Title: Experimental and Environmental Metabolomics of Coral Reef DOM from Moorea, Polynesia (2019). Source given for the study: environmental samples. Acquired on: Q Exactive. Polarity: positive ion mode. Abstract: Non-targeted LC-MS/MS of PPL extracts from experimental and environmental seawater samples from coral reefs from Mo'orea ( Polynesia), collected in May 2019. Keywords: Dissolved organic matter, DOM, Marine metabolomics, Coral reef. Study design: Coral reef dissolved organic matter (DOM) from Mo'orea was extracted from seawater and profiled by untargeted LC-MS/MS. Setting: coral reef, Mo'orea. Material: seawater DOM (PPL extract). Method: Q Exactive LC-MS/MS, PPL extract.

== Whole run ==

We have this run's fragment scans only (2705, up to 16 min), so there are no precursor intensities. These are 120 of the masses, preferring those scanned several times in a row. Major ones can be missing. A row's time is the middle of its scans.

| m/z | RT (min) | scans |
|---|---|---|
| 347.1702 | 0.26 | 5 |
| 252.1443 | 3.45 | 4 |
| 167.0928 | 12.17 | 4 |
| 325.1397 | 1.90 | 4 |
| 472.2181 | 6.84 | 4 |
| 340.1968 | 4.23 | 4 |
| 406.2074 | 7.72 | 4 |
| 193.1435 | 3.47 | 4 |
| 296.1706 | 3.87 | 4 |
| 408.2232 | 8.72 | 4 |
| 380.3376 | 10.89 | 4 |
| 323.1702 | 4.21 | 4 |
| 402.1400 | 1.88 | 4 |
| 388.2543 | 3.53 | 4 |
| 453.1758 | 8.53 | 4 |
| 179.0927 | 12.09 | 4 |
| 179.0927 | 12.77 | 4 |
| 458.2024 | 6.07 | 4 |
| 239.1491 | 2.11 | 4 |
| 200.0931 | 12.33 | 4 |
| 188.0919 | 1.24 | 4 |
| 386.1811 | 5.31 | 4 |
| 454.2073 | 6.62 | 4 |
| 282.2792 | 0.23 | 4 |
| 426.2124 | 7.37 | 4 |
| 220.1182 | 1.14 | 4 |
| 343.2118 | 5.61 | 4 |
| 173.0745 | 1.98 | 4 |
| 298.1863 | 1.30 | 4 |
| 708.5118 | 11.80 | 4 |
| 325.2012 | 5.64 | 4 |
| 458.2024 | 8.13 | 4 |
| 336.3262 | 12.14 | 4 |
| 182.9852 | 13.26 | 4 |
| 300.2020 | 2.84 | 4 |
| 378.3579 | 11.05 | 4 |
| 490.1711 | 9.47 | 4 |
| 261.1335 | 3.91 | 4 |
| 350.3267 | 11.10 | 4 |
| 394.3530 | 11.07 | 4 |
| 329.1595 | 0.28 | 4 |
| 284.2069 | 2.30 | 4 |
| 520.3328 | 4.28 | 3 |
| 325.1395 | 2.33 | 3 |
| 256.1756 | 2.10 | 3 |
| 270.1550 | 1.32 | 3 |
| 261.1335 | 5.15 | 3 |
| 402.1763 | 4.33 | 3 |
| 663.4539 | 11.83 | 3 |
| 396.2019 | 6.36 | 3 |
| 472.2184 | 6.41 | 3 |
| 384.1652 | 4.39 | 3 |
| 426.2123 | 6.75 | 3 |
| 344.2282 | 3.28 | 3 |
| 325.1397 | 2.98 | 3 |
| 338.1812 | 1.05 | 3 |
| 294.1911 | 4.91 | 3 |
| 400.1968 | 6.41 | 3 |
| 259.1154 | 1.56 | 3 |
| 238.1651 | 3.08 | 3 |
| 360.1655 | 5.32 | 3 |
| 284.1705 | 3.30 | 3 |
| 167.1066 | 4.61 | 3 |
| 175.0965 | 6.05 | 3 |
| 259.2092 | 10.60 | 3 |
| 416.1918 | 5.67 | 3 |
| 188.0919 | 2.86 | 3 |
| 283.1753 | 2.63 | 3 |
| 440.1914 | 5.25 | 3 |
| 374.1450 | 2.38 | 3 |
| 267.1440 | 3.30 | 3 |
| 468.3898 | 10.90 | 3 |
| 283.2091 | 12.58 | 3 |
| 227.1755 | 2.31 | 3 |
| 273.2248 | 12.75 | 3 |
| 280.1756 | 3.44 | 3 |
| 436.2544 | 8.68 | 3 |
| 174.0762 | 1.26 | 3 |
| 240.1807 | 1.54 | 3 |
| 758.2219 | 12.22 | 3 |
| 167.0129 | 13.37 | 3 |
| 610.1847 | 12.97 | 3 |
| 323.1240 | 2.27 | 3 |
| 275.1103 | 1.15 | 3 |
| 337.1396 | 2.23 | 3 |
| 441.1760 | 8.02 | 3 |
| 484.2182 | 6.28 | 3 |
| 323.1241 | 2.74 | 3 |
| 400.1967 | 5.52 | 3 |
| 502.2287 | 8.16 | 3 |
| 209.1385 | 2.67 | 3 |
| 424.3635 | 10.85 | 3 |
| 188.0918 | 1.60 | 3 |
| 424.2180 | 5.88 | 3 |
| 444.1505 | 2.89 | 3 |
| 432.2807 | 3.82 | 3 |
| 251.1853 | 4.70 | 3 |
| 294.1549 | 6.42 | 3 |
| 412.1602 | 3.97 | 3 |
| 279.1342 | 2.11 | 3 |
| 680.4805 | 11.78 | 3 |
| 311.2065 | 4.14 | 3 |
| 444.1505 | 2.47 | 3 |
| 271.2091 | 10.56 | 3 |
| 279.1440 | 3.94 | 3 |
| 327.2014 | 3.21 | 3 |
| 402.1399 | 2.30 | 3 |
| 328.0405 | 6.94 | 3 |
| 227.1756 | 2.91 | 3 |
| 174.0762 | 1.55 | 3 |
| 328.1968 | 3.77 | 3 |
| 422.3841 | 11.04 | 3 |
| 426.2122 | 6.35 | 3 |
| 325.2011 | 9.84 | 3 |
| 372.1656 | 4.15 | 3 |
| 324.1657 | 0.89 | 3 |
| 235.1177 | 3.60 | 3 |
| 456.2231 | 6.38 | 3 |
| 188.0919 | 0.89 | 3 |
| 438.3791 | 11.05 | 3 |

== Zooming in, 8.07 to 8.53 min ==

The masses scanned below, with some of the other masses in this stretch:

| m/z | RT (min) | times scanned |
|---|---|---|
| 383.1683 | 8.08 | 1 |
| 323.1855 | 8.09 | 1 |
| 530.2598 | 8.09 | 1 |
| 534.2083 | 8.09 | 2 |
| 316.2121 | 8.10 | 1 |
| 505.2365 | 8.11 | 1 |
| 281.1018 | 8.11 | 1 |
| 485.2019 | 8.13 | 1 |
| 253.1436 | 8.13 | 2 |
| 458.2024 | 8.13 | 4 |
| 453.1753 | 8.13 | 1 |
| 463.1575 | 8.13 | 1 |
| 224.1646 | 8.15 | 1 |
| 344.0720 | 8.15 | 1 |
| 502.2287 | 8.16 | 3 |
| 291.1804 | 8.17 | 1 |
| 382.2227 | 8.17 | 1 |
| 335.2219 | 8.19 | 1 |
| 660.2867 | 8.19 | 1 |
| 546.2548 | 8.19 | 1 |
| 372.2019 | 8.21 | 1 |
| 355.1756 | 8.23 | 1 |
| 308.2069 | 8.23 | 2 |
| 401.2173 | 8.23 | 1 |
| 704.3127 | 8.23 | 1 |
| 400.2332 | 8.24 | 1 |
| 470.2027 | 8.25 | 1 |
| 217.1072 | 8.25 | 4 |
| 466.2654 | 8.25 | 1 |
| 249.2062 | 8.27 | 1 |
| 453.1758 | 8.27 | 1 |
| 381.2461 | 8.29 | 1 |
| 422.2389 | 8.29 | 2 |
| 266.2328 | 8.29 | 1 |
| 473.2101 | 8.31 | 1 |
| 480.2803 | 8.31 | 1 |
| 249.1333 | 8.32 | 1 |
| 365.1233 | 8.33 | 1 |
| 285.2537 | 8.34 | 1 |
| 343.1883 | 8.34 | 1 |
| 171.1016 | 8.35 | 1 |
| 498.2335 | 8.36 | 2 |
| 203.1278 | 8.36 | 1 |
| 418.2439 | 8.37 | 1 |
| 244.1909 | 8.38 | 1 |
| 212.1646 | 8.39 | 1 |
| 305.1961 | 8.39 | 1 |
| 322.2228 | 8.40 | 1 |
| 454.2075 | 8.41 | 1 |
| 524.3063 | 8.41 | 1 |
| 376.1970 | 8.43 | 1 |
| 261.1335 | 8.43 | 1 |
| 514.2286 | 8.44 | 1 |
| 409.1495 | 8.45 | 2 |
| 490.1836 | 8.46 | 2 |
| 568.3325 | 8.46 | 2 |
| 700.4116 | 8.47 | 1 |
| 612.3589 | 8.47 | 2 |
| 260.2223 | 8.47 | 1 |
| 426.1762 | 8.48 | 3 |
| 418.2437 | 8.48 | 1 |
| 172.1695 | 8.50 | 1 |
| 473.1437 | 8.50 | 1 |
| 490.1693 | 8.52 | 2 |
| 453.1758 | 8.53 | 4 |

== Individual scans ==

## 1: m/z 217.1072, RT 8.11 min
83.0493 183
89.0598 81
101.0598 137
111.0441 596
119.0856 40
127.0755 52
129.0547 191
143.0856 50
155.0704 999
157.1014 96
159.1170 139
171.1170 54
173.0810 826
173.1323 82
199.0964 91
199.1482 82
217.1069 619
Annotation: Composition C10H17O5+; not identified further. Possibly formed in the source. Confidence 0.99.
Peak assignments: 217.1069 C10H17O5+ precursor | 199.0964 C10H15O4+ loss of H2O | 173.0810 C8H13O4+ loss of C2H4O | 155.0704 C8H11O3+ loss of C2H6O2 | 129.0547 C6H9O3+ loss of C4H8O2 | 127.0755 C7H11O2+ loss of C3H6O3 | 119.0856 C9H11+ | 111.0441 C6H7O2+ | 101.0598 C5H9O2+ | 89.0598 C4H9O2+ | 83.0493 C5H7O+

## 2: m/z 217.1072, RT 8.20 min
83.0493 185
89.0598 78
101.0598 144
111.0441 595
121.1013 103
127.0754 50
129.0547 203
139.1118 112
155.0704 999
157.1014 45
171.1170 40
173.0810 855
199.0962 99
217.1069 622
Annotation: Composition C10H17O5+; not identified further. Confidence 0.99.
Peak assignments: 217.1069 C10H17O5+ precursor | 199.0962 C10H15O4+ loss of H2O | 173.0810 C8H13O4+ loss of C2H4O | 155.0704 C8H11O3+ loss of C2H6O2 | 139.1118 C9H15O+ loss of CH2O4 | 129.0547 C6H9O3+ loss of C4H8O2 | 127.0754 C7H11O2+ loss of C3H6O3 | 121.1013 C9H13+ loss of CH4O5 | 111.0441 C6H7O2+ | 101.0598 C5H9O2+ | 89.0598 C4H9O2+ | 83.0493 C5H7O+

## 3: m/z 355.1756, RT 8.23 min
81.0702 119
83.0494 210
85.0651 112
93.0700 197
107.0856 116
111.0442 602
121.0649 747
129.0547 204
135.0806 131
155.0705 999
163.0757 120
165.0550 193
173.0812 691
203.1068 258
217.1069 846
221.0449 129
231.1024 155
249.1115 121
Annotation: Likely formula C18H26O7 ([M+H]+, ion C18H27O7+). Confidence 0.96.
Peak assignments: 249.1115 C14H17O4+ | 217.1069 C10H17O5+ | 203.1068 C13H15O2+ | 173.0812 C8H13O4+ | 165.0550 C9H9O3+ | 163.0757 C10H11O2+ | 155.0705 C8H11O3+ | 135.0806 C9H11O+ | 129.0547 C6H9O3+ | 121.0649 C8H9O+ | 111.0442 C6H7O2+ | 107.0856 C8H11+ | 93.0700 C7H9+ | 85.0651 C5H9O+ | 83.0494 C5H7O+ | 81.0702 C6H9+

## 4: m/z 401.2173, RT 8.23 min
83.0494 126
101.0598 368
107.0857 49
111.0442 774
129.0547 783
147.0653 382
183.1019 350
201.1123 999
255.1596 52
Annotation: Composition C20H33O8+; not identified further. Confidence 1.00. Likely class: Carboxylic acids and derivatives.
Peak assignments: 255.1596 C14H23O4+ | 201.1123 C10H17O4+ | 183.1019 C10H15O3+ | 147.0653 C6H11O4+ | 129.0547 C6H9O3+ | 111.0442 C6H7O2+ | 107.0857 C8H11+ | 101.0598 C5H9O2+ | 83.0494 C5H7O+

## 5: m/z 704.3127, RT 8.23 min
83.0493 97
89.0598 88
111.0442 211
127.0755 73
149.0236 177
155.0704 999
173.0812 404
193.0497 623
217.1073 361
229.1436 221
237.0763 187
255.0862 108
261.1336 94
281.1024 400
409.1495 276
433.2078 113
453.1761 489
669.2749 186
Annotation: Likely formula C32H46O16 ([M+NH4]+, ion C32H50NO16+). Confidence 0.94.
Peak assignments: 669.2749 C32H45O15+ loss of H2O + NH3 | 453.1761 C22H29O10+ | 433.2078 C20H33O10+ | 409.1495 C20H25O9+ | 281.1024 C14H17O6+ | 261.1336 C12H21O6+ | 255.0862 C12H15O6+ | 237.0763 C12H13O5+ | 229.1436 C12H21O4+ | 217.1073 C10H17O5+ | 193.0497 C10H9O4+ | 173.0812 C8H13O4+ | 155.0704 C8H11O3+ | 149.0236 C8H5O3+ | 127.0755 C7H11O2+ | 111.0442 C6H7O2+ | 89.0598 C4H9O2+ | 83.0493 C5H7O+

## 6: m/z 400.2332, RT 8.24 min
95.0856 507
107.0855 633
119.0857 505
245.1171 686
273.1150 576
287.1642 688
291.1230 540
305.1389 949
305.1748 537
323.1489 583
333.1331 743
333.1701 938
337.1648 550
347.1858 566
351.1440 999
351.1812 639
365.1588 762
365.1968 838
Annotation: Likely formula C20H30O7 ([M+NH4]+, ion C20H34NO7+). Confidence 0.92.
Peak assignments: 365.1968 C20H29O6+ loss of H2O + NH3 | 351.1812 C19H27O6+ | 347.1858 C20H27O5+ loss of 2 H2O + NH3 | 337.1648 C18H25O6+ | 333.1701 C19H25O5+ | 323.1489 C17H23O6+ | 305.1748 C18H25O4+ | 305.1389 C17H21O5+ | 287.1642 C18H23O3+ | 119.0857 C9H11+ | 107.0855 C8H11+ | 95.0856 C7H11+

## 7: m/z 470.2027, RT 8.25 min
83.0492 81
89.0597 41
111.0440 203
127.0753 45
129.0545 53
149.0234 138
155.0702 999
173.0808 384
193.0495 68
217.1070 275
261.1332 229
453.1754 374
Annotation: Likely formula C22H28O10 ([M+NH4]+, ion C22H32NO10+). Confidence 0.93. Likely class: Carboxylic acids and derivatives.
Peak assignments: 453.1754 C22H29O10+ loss of NH3 | 261.1332 C12H21O6+ | 217.1070 C10H17O5+ | 193.0495 C10H9O4+ | 173.0808 C8H13O4+ | 155.0702 C8H11O3+ | 149.0234 C8H5O3+ | 129.0545 C6H9O3+ | 127.0753 C7H11O2+ | 111.0440 C6H7O2+ | 89.0597 C4H9O2+ | 83.0492 C5H7O+
Structure candidates for C22H28O10 [M+NH4]+, most likely first: 0.43 O=C1CCCCC(=O)OCCOCCOC(=O)c2ccccc2C(=O)OCCOCCO1 | 0.05 O=C1CCCCC(=O)OCCOCCOC(=O)c2cccc(c2)C(=O)OCCOCCO1 | 0.04 O=C1CCCCC(=O)OCCOC(=O)c2ccccc2C(=O)OCCOCCOCCO1 (in silico) | 0.48 something else

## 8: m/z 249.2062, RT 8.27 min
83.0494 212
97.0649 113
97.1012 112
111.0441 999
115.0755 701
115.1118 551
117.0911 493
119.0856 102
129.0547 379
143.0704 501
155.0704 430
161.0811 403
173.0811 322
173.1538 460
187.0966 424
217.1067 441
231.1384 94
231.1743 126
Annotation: Likely formula C13H28O4 ([M+H]+, ion C13H29O4+).

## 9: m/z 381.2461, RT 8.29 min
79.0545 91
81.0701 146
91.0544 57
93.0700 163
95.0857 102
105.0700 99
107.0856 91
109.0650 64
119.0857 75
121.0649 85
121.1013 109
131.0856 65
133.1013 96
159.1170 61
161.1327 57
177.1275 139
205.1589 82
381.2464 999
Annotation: Fragments with one fitting formula: 161.1327 C12H17+, 159.1170 C12H15+, 133.1013 C10H13+, 131.0856 C10H11+, 121.1013 C9H13+, 121.0649 C8H9O+, 119.0857 C9H11+, 109.0650 C7H9O+, 107.0856 C8H11+, 105.0700 C8H9+, 95.0857 C7H11+, 93.0700 C7H9+, 91.0544 C7H7+, 81.0701 C6H9+, 79.0545 C6H7+. Commonly read as 91.0544 (benzyl or tropylium), though other structures fit. Ranked ion formulas (unconfirmed): C22H37O3S+ 0.49.

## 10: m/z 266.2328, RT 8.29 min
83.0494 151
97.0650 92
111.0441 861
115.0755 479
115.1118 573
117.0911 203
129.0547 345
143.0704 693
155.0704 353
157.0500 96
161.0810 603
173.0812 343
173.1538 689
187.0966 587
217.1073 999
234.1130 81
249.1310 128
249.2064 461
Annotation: Comes out with scan 8, and the two masses fit one molecule, C13H28O4, as [M+H]+ there and [M+NH4]+ here. So this ion is probably C13H32NO4+.

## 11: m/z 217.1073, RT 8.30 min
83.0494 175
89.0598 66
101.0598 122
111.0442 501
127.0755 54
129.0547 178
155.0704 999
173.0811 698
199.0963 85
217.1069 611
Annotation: Composition C10H17O5+; not identified further. Confidence 0.99.
Peak assignments: 217.1069 C10H17O5+ precursor | 199.0963 C10H15O4+ loss of H2O | 173.0811 C8H13O4+ loss of C2H4O | 155.0704 C8H11O3+ loss of C2H6O2 | 129.0547 C6H9O3+ loss of C4H8O2 | 127.0755 C7H11O2+ loss of C3H6O3 | 111.0442 C6H7O2+ | 101.0598 C5H9O2+ | 89.0598 C4H9O2+ | 83.0494 C5H7O+

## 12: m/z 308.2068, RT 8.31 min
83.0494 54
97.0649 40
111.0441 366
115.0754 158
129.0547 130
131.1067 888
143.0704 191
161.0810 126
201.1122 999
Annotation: Likely formula C14H26O6 ([M+NH4]+, ion C14H30NO6+). Confidence 0.98.
Peak assignments: 161.0810 C7H13O4+ | 143.0704 C7H11O3+ | 131.1067 C7H15O2+ | 129.0547 C6H9O3+ | 115.0754 C6H11O2+ | 111.0441 C6H7O2+ | 97.0649 C6H9O+ | 83.0494 C5H7O+

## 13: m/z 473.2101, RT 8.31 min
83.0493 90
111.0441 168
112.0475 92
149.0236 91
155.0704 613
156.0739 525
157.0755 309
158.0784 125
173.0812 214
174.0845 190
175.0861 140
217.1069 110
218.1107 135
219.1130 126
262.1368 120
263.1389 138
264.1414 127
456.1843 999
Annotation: Precursor loses NH3 to 456.1843. Fragments with one fitting formula: 173.0812 C8H13O4+, 155.0704 C8H11O3+, 111.0441 C6H7O2+, 83.0493 C5H7O+.

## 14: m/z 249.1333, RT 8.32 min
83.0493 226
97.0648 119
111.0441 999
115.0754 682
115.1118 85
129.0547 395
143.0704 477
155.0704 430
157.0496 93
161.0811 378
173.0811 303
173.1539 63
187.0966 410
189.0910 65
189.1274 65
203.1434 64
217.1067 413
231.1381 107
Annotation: Likely formula C11H20O6 ([M+H]+, ion C11H21O6+). Confidence 0.97.
Peak assignments: 217.1067 C10H17O5+ loss of CH4O | 187.0966 C9H15O4+ loss of C2H6O2 | 173.0811 C8H13O4+ loss of C3H8O2 | 161.0811 C7H13O4+ loss of C4H8O2 | 155.0704 C8H11O3+ | 143.0704 C7H11O3+ | 129.0547 C6H9O3+ | 115.1118 C7H15O+ | 115.0754 C6H11O2+ | 111.0441 C6H7O2+ | 97.0648 C6H9O+ | 83.0493 C5H7O+
Structure candidates for C11H20O6 [M+H]+, most likely first: 0.13 6-O-[2-(2-hydroxyethoxy)ethyl] 1-O-methyl hexanedioate, COC(=O)CCCCC(=O)OCCOCCO (in silico) | 0.04 O=C(O)CCCCCC(=O)OCCOCCO (in silico) | 0.83 something else

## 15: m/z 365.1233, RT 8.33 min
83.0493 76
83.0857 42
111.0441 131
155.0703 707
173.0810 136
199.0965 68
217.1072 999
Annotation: Best ion formula, uncertain: C18H21O8+. Confidence 0.85.
Peak assignments: 217.1072 C10H17O5+ | 199.0965 C10H15O4+ | 173.0810 C8H13O4+ | 155.0703 C8H11O3+ | 111.0441 C6H7O2+ | 83.0857 C6H11+ | 83.0493 C5H7O+

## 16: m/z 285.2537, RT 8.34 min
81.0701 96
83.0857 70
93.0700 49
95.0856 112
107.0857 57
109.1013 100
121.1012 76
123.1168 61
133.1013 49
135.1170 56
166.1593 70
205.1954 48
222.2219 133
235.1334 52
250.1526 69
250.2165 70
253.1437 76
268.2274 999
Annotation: Best ion formula, uncertain: C16H33N2O2+. Confidence 0.81.
Peak assignments: 268.2274 C16H30NO2+ loss of NH3 | 250.2165 C16H28NO+ loss of H2O + NH3 | 222.2219 C15H28N+ loss of CH5NO2 | 205.1954 C15H25+ | 166.1593 C11H20N+ | 135.1170 C10H15+ | 133.1013 C10H13+ | 123.1168 C9H15+ | 121.1012 C9H13+ | 109.1013 C8H13+ | 107.0857 C8H11+ | 95.0856 C7H11+ | 93.0700 C7H9+ | 83.0857 C6H11+ | 81.0701 C6H9+

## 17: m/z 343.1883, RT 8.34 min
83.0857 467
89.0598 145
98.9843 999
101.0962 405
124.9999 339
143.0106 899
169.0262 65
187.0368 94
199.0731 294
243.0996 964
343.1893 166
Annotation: Tentatively bis(2-butoxyethyl) 2-hydroxyethyl phosphate, CCCCOCCOP(=O)(OCCO)OCCOCCCC (C14H31O7P, [M+H]+). Confidence 0.63. Likely class: Organic phosphoric acids and derivatives.
Peak assignments: 343.1893 C14H32O7P+ precursor | 243.0996 C8H20O6P+ | 199.0731 C6H16O5P+ | 187.0368 C4H12O6P+ | 169.0262 C4H10O5P+ | 143.0106 C2H8O5P+ | 124.9999 C2H6O4P+ | 101.0962 C6H13O+ | 98.9843 H4O4P+ | 89.0598 C4H9O2+ | 83.0857 C6H11+
Structure candidates for C14H31O7P [M+H]+, most likely first: 0.63 bis(2-butoxyethyl) 2-hydroxyethyl phosphate, CCCCOCCOP(=O)(OCCO)OCCOCCCC | 0.05 CCCCOCCOCCOP(=O)(O)OCCOCCCC (in silico) | 0.32 something else

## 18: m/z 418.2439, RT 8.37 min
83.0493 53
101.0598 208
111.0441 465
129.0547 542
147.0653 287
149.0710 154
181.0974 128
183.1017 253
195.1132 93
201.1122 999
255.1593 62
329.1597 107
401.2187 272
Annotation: Composition C20H36NO8+; not identified further. Confidence 1.00.
Peak assignments: 401.2187 C20H33O8+ loss of NH3 | 329.1597 C16H25O7+ loss of C4H11NO | 255.1593 C14H23O4+ | 201.1122 C10H17O4+ | 183.1017 C10H15O3+ | 147.0653 C6H11O4+ | 129.0547 C6H9O3+ | 111.0441 C6H7O2+ | 101.0598 C5H9O2+ | 83.0493 C5H7O+

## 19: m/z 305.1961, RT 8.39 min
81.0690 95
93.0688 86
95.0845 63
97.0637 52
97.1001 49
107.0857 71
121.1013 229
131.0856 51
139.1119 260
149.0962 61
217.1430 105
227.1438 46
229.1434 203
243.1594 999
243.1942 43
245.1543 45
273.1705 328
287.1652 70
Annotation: Best ion formula, uncertain: C15H29O6+. Confidence 0.81.
Peak assignments: 273.1705 C14H25O5+ loss of CH4O | 243.1594 C13H23O4+ loss of C2H6O2 | 229.1434 C12H21O4+ loss of C3H8O2 | 217.1430 C11H21O4+ loss of C4H8O2 | 149.0962 C10H13O+ | 139.1119 C9H15O+ | 131.0856 C10H11+ | 121.1013 C9H13+ | 107.0857 C8H11+ | 81.0690 C6H9+

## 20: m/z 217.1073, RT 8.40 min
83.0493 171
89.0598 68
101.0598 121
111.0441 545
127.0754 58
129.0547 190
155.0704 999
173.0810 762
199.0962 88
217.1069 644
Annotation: Composition C10H17O5+; not identified further. Confidence 0.99.
Peak assignments: 217.1069 C10H17O5+ precursor | 199.0962 C10H15O4+ loss of H2O | 173.0810 C8H13O4+ loss of C2H4O | 155.0704 C8H11O3+ loss of C2H6O2 | 129.0547 C6H9O3+ loss of C4H8O2 | 127.0754 C7H11O2+ loss of C3H6O3 | 111.0441 C6H7O2+ | 101.0598 C5H9O2+ | 89.0598 C4H9O2+ | 83.0493 C5H7O+

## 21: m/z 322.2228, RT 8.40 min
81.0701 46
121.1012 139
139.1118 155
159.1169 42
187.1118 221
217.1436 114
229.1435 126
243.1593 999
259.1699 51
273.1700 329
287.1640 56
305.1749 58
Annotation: Best ion formula, uncertain: C15H32NO6+. Another ion of the same compound would help confirm this. Confidence 0.76.
Peak assignments: 273.1700 C14H25O5+ | 243.1593 C13H23O4+ | 229.1435 C12H21O4+ | 217.1436 C11H21O4+ | 159.1169 C12H15+ | 139.1118 C9H15O+ | 121.1012 C9H13+ | 81.0701 C6H9+

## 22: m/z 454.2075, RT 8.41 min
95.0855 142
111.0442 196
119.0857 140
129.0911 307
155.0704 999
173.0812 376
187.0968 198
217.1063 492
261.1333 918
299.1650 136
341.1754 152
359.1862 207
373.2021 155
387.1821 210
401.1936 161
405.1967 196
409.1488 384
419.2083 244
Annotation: Likely formula C22H28O9 ([M+NH4]+, ion C22H32NO9+). This scan alone may not settle the call. Confidence 0.83.
Peak assignments: 409.1488 C20H25O9+ loss of C2H7N | 359.1862 C21H27O5+ loss of CH5NO4 | 341.1754 C21H25O4+ | 299.1650 C19H23O3+ | 261.1333 C12H21O6+ | 217.1063 C10H17O5+ | 187.0968 C9H15O4+ | 173.0812 C8H13O4+ | 155.0704 C8H11O3+ | 129.0911 C7H13O2+ | 119.0857 C9H11+ | 111.0442 C6H7O2+ | 95.0855 C7H11+

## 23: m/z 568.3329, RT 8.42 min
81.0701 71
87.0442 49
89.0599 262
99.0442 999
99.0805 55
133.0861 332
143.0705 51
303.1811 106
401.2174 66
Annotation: Likely formula C26H46O12 ([M+NH4]+, ion C26H50NO12+). Confidence 0.96. Likely class: Carboxylic acids and derivatives.
Peak assignments: 303.1811 C15H27O6+ | 143.0705 C7H11O3+ | 133.0861 C6H13O3+ | 99.0805 C6H11O+ | 99.0442 C5H7O2+ | 89.0599 C4H9O2+ | 87.0442 C4H7O2+ | 81.0701 C6H9+

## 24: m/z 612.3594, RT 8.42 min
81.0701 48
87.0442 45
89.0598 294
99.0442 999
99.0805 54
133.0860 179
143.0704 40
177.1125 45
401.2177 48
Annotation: Likely formula C28H50O13 ([M+NH4]+, ion C28H54NO13+). Confidence 0.98. Likely class: Carboxylic acids and derivatives.
Peak assignments: 177.1125 C8H17O4+ | 143.0704 C7H11O3+ | 133.0860 C6H13O3+ | 99.0805 C6H11O+ | 99.0442 C5H7O2+ | 89.0598 C4H9O2+ | 87.0442 C4H7O2+ | 81.0701 C6H9+

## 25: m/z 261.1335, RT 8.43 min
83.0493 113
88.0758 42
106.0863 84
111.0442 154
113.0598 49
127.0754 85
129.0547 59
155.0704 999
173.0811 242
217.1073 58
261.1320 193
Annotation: Probably not a sample metabolite as such: magnesium adduct ion, MgC12H19N3O2+. Confidence 0.65.

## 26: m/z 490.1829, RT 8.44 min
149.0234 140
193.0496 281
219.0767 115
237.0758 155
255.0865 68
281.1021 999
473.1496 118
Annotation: Ranked ion formulas (unconfirmed): C23H28N3O9+ 0.29.

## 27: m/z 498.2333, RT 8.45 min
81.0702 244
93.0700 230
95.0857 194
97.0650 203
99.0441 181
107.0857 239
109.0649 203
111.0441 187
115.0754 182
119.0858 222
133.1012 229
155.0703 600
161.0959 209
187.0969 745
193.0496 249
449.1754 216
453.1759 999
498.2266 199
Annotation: Best ion formula, uncertain: C24H36NO10+. Confidence 0.81.
Peak assignments: 453.1759 C22H29O10+ loss of C2H7N | 193.0496 C10H9O4+ | 187.0969 C9H15O4+ | 161.0959 C11H13O+ | 155.0703 C8H11O3+ | 133.1012 C10H13+ | 119.0858 C9H11+ | 115.0754 C6H11O2+ | 111.0441 C6H7O2+ | 109.0649 C7H9O+ | 107.0857 C8H11+ | 99.0441 C5H7O2+ | 97.0650 C6H9O+ | 95.0857 C7H11+ | 93.0700 C7H9+ | 81.0702 C6H9+

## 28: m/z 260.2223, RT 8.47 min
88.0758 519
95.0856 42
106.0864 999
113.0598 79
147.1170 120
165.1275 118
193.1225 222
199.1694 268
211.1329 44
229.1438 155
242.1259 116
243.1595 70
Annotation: Tentatively N,N-bis(2-hydroxyethyl)decanamide, CCCCCCCCCC(=O)N(CCO)CCO (C14H29NO3, [M+H]+). Confidence 0.55. Likely class: Fatty Acyls.
Peak assignments: 199.1694 C12H23O2+ loss of C2H7NO | 165.1275 C11H17O+ | 147.1170 C11H15+ | 113.0598 C6H9O2+ | 106.0864 C4H12NO2+ | 95.0856 C7H11+ | 88.0758 C4H10NO+
Structure candidates for C14H29NO3 [M+H]+, most likely first: 0.55 N,N-bis(2-hydroxyethyl)decanamide, CCCCCCCCCC(=O)N(CCO)CCO | 0.45 something else

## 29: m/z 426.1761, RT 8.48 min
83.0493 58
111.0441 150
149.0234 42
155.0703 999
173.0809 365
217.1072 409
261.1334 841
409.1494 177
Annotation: Likely formula C20H24O9 ([M+NH4]+, ion C20H28NO9+). Confidence 0.99. Likely class: Carboxylic acids and derivatives.
Peak assignments: 409.1494 C20H25O9+ loss of NH3 | 261.1334 C12H21O6+ | 217.1072 C10H17O5+ | 173.0809 C8H13O4+ | 155.0703 C8H11O3+ | 149.0234 C8H5O3+ | 111.0441 C6H7O2+ | 83.0493 C5H7O+
Structure candidates for C20H24O9 [M+NH4]+, most likely first: 0.42 O=C1CCCCC(=O)OCCOC(=O)c2ccccc2C(=O)OCCOCCO1 | 0.12 O=C1CCCCC(=O)OCCOC(=O)c2cccc(c2)C(=O)OCCOCCO1 | 0.46 something else

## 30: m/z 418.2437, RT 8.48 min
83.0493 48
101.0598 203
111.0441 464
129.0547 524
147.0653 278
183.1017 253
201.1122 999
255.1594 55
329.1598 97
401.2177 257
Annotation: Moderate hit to (AA-BD)2 cylic, C1CCCC(=O)OCCCCOC(=O)CCCCC(=O)OCCCCOC1=O; C20H32O8 as [M+NH4]+. The formula is firmer than the structure.
Peak assignments: 401.2177 C20H33O8+ loss of NH3 | 255.1594 C14H23O4+ | 201.1122 C10H17O4+ | 183.1017 C10H15O3+ | 147.0653 C6H11O4+ | 129.0547 C6H9O3+ | 111.0441 C6H7O2+ | 101.0598 C5H9O2+ | 83.0493 C5H7O+

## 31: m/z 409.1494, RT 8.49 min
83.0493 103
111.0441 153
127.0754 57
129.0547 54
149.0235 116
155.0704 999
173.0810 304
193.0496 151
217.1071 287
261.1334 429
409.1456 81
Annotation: Likely formula C20H24O9 ([M+H]+, ion C20H25O9+). Confidence 0.88. Likely class: Carboxylic acids and derivatives.
Peak assignments: 409.1456 C20H25O9+ precursor | 261.1334 C12H21O6+ | 217.1071 C10H17O5+ | 193.0496 C10H9O4+ | 173.0810 C8H13O4+ | 155.0704 C8H11O3+ | 149.0235 C8H5O3+ | 129.0547 C6H9O3+ | 127.0754 C7H11O2+ | 111.0441 C6H7O2+ | 83.0493 C5H7O+
Structure candidates for C20H24O9 [M+H]+, most likely first: 0.47 O=C1CCCCC(=O)OCCOC(=O)c2ccccc2C(=O)OCCOCCO1 | 0.05 O=C1CCCCC(=O)OCCOC(=O)c2cccc(c2)C(=O)OCCOCCO1 | 0.48 something else

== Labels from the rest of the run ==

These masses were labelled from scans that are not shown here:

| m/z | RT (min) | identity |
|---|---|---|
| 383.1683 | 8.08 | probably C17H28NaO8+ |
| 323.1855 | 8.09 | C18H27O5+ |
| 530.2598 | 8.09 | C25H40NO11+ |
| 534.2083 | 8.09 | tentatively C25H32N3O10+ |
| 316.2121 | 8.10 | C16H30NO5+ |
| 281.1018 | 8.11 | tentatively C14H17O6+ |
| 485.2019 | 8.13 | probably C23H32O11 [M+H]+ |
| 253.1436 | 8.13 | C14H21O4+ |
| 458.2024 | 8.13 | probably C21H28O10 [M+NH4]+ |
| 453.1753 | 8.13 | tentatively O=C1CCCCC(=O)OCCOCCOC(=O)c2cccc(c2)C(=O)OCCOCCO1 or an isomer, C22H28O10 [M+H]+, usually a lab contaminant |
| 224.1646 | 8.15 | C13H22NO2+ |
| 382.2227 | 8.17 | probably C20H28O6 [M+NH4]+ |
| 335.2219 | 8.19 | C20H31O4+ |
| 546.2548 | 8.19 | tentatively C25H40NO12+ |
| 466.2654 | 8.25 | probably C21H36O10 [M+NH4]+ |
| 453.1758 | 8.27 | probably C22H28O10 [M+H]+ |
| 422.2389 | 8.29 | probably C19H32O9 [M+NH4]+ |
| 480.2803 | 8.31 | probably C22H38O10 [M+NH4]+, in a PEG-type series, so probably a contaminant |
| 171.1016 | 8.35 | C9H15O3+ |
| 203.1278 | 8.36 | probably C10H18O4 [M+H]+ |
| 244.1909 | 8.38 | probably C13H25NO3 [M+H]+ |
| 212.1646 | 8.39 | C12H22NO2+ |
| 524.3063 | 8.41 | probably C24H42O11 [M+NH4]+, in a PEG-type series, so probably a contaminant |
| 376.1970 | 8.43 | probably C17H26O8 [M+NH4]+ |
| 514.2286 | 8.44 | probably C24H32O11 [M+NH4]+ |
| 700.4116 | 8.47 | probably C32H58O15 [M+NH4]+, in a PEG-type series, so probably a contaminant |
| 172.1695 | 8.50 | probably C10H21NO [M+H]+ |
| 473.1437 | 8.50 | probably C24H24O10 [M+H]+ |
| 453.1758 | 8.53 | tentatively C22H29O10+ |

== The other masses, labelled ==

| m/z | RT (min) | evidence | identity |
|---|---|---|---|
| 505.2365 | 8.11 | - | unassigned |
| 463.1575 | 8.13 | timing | probably [M+Na]+ of the molecule that gives 458.2024 (C21H28O10) |
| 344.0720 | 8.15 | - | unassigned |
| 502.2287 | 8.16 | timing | probably [M+NH4]+ of the molecule that gives 485.2019 (C23H32O11) |
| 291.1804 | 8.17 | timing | probably [M+H]+ of the molecule that gives 308.2069 (C14H26O6) |
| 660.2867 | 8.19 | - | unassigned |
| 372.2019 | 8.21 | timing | probably [M+NH4]+ of the molecule that gives 355.1756 (C18H26O7) |
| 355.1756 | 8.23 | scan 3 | probably C18H26O7 [M+H]+ |
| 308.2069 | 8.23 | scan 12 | probably C14H26O6 [M+NH4]+ |
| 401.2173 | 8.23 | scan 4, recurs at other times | C20H33O8+ (perhaps background, or a peak's tail) |
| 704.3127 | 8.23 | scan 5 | probably C32H46O16 [M+NH4]+ |
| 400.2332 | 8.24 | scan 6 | probably C20H30O7 [M+NH4]+ |
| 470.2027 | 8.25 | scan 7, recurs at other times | probably C22H28O10 [M+NH4]+ (perhaps background, or a peak's tail) |
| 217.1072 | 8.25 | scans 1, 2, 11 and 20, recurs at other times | C10H17O5+ (perhaps background, or a peak's tail) |
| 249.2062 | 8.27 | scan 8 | probably C13H28O4 [M+H]+ |
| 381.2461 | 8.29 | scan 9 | unassigned |
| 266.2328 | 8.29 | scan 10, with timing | probably [M+NH4]+ of the molecule that gives 249.2062 (C13H28O4) |
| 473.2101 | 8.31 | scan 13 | unassigned |
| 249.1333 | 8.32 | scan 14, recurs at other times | probably C11H20O6 [M+H]+ (perhaps background, or a peak's tail) |
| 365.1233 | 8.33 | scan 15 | tentatively C18H21O8+ |
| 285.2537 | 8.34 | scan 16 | tentatively C16H33N2O2+ |
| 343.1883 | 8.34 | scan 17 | tentatively bis(2-butoxyethyl) 2-hydroxyethyl phosphate, C14H31O7P [M+H]+, usually a lab contaminant |
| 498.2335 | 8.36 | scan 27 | tentatively C24H36NO10+ |
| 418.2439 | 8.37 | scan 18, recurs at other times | C20H36NO8+ (perhaps background, or a peak's tail) |
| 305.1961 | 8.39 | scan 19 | tentatively C15H29O6+ |
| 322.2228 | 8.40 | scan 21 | tentatively C15H32NO6+ |
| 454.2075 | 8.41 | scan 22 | probably C22H28O9 [M+NH4]+ |
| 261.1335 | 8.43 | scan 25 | probably a magnesium adduct ion |
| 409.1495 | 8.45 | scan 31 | probably C20H24O9 [M+H]+ |
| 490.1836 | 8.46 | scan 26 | unassigned |
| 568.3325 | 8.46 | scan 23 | probably C26H46O12 [M+NH4]+, in a PEG-type series, so probably a contaminant |
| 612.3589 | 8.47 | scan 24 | probably C28H50O13 [M+NH4]+, in a PEG-type series, so probably a contaminant |
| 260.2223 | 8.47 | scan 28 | tentatively N,N-bis(2-hydroxyethyl)decanamide, C14H29NO3 [M+H]+, usually a lab contaminant |
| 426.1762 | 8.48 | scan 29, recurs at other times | probably C20H24O9 [M+NH4]+ (perhaps background, or a peak's tail) |
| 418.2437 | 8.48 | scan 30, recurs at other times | tentatively (AA-BD)2 cylic or an isomer, C20H32O8 [M+NH4]+, usually a lab contaminant (perhaps background, or a peak's tail) |
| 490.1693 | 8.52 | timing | probably [M+NH4]+ of the molecule that gives 473.1437 (C24H24O10) |

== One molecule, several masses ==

- At 8.13 min, 2 masses probably come from one molecule, C23H32O11: 485.2019 [M+H]+ and 502.2287 [M+NH4]+.
- At 8.13 min, 2 masses probably come from one molecule, C21H28O10: 458.2024 [M+NH4]+ and 463.1575 [M+Na]+.
- At 8.23 min, 2 masses probably come from one molecule, C18H26O7: 355.1756 [M+H]+ and 372.2019 [M+NH4]+.
- At 8.23 min, 2 masses probably come from one molecule, C14H26O6: 308.2069 [M+NH4]+ and 291.1804 [M+H]+.
- At 8.27 min, 2 masses probably come from one molecule, C13H28O4: 249.2062 [M+H]+ and 266.2328 [M+NH4]+.
- At 8.50 min, 2 masses probably come from one molecule, C24H24O10: 473.1437 [M+H]+ and 490.1693 [M+NH4]+.